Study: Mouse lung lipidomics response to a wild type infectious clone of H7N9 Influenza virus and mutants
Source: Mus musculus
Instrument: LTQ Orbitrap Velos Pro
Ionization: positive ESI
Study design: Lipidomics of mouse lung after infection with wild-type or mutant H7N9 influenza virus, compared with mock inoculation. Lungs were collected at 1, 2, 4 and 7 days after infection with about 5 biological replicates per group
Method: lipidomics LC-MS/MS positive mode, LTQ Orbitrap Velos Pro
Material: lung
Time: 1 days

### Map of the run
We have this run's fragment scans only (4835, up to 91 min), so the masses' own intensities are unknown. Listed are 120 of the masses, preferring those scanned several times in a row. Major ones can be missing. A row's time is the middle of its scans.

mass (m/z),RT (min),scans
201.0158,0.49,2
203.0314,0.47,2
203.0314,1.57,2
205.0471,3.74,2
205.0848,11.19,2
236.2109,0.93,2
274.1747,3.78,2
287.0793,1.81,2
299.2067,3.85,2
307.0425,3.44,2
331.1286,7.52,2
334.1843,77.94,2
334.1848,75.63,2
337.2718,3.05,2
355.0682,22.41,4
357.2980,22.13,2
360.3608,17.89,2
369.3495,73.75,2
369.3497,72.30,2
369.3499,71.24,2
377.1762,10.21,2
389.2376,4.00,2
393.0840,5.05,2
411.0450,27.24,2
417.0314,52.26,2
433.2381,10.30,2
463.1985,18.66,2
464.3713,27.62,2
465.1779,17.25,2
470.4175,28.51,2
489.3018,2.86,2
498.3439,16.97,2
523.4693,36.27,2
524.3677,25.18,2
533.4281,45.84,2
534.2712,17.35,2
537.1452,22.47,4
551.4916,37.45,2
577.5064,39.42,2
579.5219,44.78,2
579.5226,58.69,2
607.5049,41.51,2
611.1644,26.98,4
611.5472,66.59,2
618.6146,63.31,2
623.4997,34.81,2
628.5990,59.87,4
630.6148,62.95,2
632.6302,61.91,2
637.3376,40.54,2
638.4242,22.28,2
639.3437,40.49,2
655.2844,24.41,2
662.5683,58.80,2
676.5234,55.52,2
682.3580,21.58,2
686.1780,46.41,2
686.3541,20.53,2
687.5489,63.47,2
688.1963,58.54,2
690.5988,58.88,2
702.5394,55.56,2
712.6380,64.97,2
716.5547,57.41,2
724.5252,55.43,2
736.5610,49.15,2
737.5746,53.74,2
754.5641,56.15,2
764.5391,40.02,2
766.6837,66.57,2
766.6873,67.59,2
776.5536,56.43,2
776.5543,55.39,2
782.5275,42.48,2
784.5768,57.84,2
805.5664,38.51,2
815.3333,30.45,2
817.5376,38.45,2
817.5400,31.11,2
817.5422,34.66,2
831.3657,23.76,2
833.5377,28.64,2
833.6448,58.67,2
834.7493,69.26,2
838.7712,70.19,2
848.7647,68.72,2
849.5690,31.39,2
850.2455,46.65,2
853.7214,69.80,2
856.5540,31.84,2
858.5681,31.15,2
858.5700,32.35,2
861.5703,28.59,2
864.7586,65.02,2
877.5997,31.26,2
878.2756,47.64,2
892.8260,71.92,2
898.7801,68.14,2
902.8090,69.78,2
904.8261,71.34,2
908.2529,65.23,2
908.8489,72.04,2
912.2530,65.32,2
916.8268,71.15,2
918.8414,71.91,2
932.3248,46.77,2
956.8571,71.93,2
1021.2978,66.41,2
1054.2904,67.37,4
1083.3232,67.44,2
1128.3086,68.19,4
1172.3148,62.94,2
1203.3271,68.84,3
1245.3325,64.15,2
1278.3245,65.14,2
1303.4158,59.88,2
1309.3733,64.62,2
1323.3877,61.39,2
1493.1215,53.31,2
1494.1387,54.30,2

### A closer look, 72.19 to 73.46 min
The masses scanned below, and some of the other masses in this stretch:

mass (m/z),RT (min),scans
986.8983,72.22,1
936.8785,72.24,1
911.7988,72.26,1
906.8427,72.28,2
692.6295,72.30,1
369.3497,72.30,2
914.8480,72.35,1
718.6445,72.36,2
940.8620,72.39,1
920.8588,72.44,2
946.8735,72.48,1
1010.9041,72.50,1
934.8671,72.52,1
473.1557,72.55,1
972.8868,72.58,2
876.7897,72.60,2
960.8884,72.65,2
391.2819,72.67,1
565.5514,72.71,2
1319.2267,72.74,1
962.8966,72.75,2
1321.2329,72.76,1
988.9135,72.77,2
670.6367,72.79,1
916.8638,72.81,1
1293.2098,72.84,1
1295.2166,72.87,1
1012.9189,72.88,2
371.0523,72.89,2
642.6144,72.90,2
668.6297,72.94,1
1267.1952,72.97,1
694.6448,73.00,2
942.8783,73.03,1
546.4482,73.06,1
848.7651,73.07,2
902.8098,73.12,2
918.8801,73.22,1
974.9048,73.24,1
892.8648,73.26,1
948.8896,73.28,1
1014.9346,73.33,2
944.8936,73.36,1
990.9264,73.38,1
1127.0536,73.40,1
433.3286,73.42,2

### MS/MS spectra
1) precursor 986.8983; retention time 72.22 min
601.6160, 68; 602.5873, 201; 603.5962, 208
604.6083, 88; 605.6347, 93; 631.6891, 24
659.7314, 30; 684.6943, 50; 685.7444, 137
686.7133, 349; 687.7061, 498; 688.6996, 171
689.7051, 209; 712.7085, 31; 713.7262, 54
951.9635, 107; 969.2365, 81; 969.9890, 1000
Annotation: Composition C63H118NO6+; not identified further. What was isolated is the M+2 isotope of that ion.

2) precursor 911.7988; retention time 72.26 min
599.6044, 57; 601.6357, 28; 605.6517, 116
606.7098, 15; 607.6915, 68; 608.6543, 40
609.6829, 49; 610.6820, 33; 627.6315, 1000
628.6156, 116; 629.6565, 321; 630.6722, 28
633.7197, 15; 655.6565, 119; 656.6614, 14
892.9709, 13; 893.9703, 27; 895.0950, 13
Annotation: Composition C57H108NaO6+; not identified further. Another ion of the same compound would help confirm this.

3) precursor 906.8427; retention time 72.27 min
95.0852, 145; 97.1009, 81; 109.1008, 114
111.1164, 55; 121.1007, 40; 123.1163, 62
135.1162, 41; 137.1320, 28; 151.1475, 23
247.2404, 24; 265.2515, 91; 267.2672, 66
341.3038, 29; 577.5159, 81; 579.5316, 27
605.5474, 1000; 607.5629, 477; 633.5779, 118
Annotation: Lipid: TG 54:1 (C57H108O6, [M+NH4]+). Sum composition; the individual chains are not resolved.
Peaks:
633.5779 C41H77O4+
607.5629 C39H75O4+
605.5474 C39H73O4+
577.5159 C37H69O4+
267.2672 C18H35O+
265.2515 C18H33O+
135.1162 C10H15+
123.1163 C9H15+
121.1007 C9H13+
111.1164 C8H15+
109.1008 C8H13+
97.1009 C7H13+
95.0852 C7H11+

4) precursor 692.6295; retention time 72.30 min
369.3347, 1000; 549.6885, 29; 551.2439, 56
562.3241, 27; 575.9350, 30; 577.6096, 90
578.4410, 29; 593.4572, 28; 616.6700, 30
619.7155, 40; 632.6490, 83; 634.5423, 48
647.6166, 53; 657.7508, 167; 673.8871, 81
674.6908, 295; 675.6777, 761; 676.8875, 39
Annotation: Likely inorganic or metal-containing ion.

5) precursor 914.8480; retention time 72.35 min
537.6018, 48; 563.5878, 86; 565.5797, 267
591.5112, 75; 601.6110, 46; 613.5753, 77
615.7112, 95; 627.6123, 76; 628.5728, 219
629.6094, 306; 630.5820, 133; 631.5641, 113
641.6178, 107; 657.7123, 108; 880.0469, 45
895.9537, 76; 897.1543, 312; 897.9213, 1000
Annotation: Best ion formula, uncertain: C59H112NO5+. A better scan would help confirm this.

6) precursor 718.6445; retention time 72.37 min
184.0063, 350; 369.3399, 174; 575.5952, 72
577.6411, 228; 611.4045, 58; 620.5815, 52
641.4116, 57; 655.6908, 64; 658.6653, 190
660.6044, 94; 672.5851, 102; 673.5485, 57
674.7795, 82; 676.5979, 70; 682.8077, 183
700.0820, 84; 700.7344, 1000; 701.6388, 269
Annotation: Best ion formula, uncertain: C49H84NO2+. A better scan would help confirm this.

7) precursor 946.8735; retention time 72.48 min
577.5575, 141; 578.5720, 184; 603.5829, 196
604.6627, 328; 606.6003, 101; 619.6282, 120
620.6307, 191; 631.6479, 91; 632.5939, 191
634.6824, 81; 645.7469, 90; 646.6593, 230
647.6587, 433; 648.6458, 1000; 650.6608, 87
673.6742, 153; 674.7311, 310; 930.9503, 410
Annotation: Best ion formula, uncertain: C60H116NO6+.

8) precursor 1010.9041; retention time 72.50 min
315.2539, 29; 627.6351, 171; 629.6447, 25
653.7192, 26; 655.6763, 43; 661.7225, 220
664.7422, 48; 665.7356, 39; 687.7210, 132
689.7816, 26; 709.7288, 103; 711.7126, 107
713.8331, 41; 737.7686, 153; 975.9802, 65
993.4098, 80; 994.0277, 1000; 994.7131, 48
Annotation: Best ion formula, uncertain: C65H120NO6+. Some main peaks are unassigned, so the spectrum may be mixed.

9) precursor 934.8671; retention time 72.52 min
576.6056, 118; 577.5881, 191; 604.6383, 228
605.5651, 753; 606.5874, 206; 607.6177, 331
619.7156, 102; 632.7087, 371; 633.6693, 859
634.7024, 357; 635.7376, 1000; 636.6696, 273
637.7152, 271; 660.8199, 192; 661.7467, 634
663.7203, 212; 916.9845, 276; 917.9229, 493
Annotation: Best ion formula, uncertain: C59H114NO6+. What was isolated is the M+2 isotope of that ion.

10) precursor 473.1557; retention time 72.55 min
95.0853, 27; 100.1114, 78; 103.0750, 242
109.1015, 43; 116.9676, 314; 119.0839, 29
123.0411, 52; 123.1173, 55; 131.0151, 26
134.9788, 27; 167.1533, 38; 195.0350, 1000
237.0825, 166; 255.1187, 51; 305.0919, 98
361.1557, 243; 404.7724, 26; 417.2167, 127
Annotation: By mass alone: 103.0750 C5H11O2+, 100.1114 C6H14N+. No formula scored well. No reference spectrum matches.

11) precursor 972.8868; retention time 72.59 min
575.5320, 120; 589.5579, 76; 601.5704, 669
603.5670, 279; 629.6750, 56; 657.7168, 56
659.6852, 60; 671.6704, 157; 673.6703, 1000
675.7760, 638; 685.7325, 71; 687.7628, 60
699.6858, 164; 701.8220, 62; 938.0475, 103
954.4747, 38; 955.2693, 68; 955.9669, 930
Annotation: Best ion formula, uncertain: C62H118NO6+.

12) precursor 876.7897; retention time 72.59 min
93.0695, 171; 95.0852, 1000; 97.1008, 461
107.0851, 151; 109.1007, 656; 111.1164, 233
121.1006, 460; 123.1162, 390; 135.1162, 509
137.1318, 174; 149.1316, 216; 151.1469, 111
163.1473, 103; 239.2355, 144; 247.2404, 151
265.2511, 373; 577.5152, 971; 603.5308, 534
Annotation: By mass alone: 163.1473 C12H19+, 151.1469 C11H19+, 149.1316 C11H17+, 137.1318 C10H17+, 135.1162 C10H15+, 123.1162 C9H15+, 121.1006 C9H13+, 111.1164 C8H15+, 109.1007 C8H13+, 107.0851 C8H11+, 97.1008 C7H13+, 95.0852 C7H11+, 93.0695 C7H9+. No formula scored well. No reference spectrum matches.

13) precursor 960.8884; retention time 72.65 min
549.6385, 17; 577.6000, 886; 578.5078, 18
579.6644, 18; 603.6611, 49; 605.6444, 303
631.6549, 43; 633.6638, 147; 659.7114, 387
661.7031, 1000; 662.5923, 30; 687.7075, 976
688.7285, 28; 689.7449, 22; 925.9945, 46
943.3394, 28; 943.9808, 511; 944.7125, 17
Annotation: Best ion formula, uncertain: C61H118NO6+.

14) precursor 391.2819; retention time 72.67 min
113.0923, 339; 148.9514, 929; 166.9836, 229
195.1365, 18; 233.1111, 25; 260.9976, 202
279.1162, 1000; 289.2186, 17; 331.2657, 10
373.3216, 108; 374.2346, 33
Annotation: Best ion formula, uncertain: C24H39O4+. Some main peaks are unassigned, so the spectrum may be mixed.

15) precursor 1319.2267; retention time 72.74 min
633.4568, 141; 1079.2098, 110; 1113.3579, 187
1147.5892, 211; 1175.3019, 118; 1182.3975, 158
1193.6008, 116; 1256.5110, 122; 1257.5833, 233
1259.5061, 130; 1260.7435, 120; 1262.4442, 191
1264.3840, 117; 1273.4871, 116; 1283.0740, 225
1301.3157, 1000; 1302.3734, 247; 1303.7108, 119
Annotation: Best ion formula, uncertain: C90H160NO4+. Another ion of the same compound would help confirm this.

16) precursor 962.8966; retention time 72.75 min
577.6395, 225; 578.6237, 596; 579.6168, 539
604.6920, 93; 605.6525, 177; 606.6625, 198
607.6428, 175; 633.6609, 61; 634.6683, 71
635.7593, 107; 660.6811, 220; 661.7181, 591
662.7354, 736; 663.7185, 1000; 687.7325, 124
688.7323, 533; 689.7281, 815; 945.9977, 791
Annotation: Best ion formula, uncertain: C61H118NO6+. What was isolated is the M+2 isotope of that ion.

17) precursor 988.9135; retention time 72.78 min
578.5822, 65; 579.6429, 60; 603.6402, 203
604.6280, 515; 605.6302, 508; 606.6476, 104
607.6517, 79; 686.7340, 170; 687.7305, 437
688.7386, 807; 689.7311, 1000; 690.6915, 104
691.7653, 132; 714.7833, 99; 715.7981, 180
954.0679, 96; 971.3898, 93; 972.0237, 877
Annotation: Composition C63H120NO6+; not identified further. What was isolated is the M+2 isotope of that ion.

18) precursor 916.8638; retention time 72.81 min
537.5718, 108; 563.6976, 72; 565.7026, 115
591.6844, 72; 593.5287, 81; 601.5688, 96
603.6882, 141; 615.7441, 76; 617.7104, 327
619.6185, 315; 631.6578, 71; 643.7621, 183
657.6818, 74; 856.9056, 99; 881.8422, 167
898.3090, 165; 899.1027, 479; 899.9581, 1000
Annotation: Best ion formula, uncertain: C59H114NO5+. A better scan would help confirm this.

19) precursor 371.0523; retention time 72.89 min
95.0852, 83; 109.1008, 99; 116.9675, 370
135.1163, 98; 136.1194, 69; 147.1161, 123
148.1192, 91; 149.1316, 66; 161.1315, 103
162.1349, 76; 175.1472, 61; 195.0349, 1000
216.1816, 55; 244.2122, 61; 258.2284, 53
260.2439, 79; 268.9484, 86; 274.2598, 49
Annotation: Likely metal adduct ion. A better scan would help confirm this.

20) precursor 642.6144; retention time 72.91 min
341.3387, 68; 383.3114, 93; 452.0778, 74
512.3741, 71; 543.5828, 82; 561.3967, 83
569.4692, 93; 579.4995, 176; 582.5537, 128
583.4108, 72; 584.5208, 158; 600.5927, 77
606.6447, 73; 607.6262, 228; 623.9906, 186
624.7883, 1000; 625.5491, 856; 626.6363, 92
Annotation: Best ion formula, uncertain: C43H80NO2+. Some main peaks are unassigned, so the spectrum may be mixed.

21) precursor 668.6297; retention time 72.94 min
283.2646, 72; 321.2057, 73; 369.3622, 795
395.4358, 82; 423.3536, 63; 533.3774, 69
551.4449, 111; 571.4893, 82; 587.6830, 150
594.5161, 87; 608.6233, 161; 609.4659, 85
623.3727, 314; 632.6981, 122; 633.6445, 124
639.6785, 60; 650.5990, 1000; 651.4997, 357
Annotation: A weak lead: CE 18:1, C45H78O2, [M+NH4]+.

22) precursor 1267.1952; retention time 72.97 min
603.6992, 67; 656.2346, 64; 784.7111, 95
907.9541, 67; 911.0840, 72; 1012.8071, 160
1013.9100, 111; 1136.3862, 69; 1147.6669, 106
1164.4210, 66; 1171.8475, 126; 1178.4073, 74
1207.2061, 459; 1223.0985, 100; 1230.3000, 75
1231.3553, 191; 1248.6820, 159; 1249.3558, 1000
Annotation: Best ion formula, uncertain: C86H156NO4+. Another ion of the same compound would help confirm this.

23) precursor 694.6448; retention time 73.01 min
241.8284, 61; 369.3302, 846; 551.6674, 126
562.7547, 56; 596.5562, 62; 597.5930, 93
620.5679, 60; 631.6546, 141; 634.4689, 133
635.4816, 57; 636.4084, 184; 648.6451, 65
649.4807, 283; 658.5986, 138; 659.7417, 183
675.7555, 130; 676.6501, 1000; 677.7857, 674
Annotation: Best ion formula, uncertain: C47H84NO2+. A better scan would help confirm this. Some main peaks are unassigned, so the spectrum may be mixed.

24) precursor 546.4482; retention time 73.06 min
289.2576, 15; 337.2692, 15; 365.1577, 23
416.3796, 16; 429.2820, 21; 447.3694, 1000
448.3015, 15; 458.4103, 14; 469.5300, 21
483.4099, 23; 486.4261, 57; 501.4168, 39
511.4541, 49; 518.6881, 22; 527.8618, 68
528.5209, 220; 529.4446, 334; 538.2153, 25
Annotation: Best ion formula, uncertain: C34H60NO4+. A better scan would help confirm this.
Peaks:
529.4446 C34H59NO3+•
447.3694 C28H49NO3+•

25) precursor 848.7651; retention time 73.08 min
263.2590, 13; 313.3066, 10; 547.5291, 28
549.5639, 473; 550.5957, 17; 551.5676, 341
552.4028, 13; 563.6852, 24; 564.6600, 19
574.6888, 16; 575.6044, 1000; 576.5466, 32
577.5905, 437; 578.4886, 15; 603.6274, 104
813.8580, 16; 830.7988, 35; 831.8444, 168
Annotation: Composition C53H102NO6+; not identified further. A better scan would help confirm this.

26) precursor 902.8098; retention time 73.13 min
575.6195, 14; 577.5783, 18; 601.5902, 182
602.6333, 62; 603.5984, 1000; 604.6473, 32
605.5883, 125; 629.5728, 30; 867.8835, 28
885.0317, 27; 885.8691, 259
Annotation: Best ion formula, uncertain: C57H108NO6+.

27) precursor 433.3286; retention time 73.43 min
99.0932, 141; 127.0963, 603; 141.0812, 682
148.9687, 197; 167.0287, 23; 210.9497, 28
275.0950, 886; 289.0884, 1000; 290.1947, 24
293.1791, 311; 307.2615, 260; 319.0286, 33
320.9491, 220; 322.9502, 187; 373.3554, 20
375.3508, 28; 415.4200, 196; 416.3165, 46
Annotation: Best ion formula, uncertain: C27H45O4+. Some main peaks are unassigned, so the spectrum may be mixed.

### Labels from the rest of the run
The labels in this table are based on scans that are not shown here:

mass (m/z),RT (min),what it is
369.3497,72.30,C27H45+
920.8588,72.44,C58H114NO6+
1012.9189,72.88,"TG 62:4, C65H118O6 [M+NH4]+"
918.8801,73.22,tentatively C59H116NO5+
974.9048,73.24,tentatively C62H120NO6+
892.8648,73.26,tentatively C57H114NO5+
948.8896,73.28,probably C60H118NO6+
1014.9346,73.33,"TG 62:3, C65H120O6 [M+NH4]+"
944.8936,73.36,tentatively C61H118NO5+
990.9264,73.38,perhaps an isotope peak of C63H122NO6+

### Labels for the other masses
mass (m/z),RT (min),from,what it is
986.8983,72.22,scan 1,perhaps an isotope peak of C63H118NO6+
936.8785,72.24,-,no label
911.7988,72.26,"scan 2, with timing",probably [M+Na]+ of the molecule that gives 906.8427 (TG 54:1)
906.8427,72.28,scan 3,"TG 54:1, C57H108O6 [M+NH4]+"
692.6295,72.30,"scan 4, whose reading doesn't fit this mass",no label
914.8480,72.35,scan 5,tentatively C59H112NO5+
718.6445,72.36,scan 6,tentatively C49H84NO2+
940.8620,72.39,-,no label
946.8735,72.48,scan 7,tentatively C60H116NO6+
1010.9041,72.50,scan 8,tentatively C65H120NO6+ (the spectrum may be mixed)
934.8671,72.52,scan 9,perhaps an isotope peak of C59H114NO6+
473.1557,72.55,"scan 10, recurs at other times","no label (perhaps background, or a peak's tail)"
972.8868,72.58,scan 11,tentatively C62H118NO6+
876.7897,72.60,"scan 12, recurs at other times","no label (perhaps background, or a peak's tail)"
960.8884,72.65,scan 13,tentatively C61H118NO6+
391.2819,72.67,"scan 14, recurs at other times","tentatively C24H39O4+ (the spectrum may be mixed) (perhaps background, or a peak's tail)"
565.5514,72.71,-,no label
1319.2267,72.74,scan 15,tentatively C90H160NO4+
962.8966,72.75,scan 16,perhaps an isotope peak of C61H118NO6+
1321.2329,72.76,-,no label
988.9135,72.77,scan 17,perhaps an isotope peak of C63H120NO6+
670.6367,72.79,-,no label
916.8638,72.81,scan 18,tentatively C59H114NO5+
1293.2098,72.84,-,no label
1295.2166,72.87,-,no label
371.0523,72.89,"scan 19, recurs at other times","probably a metal adduct ion (perhaps background, or a peak's tail)"
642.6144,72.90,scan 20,tentatively C43H80NO2+ (the spectrum may be mixed)
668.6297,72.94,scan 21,"tentatively CE 18:1, C45H78O2 [M+NH4]+"
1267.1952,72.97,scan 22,tentatively C86H156NO4+
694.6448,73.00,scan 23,tentatively C47H84NO2+ (the spectrum may be mixed)
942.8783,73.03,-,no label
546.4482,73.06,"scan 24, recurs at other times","tentatively C34H60NO4+ (perhaps background, or a peak's tail)"
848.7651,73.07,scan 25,probably C53H102NO6+
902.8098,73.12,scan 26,tentatively C57H108NO6+
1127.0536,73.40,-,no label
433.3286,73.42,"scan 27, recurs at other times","tentatively C27H45O4+ (the spectrum may be mixed) (perhaps background, or a peak's tail)"

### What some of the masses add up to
- At 72.28 min, 2 masses probably come from one molecule, TG 54:1 (C57H108O6): 906.8427 [M+NH4]+ and 911.7988 [M+Na]+.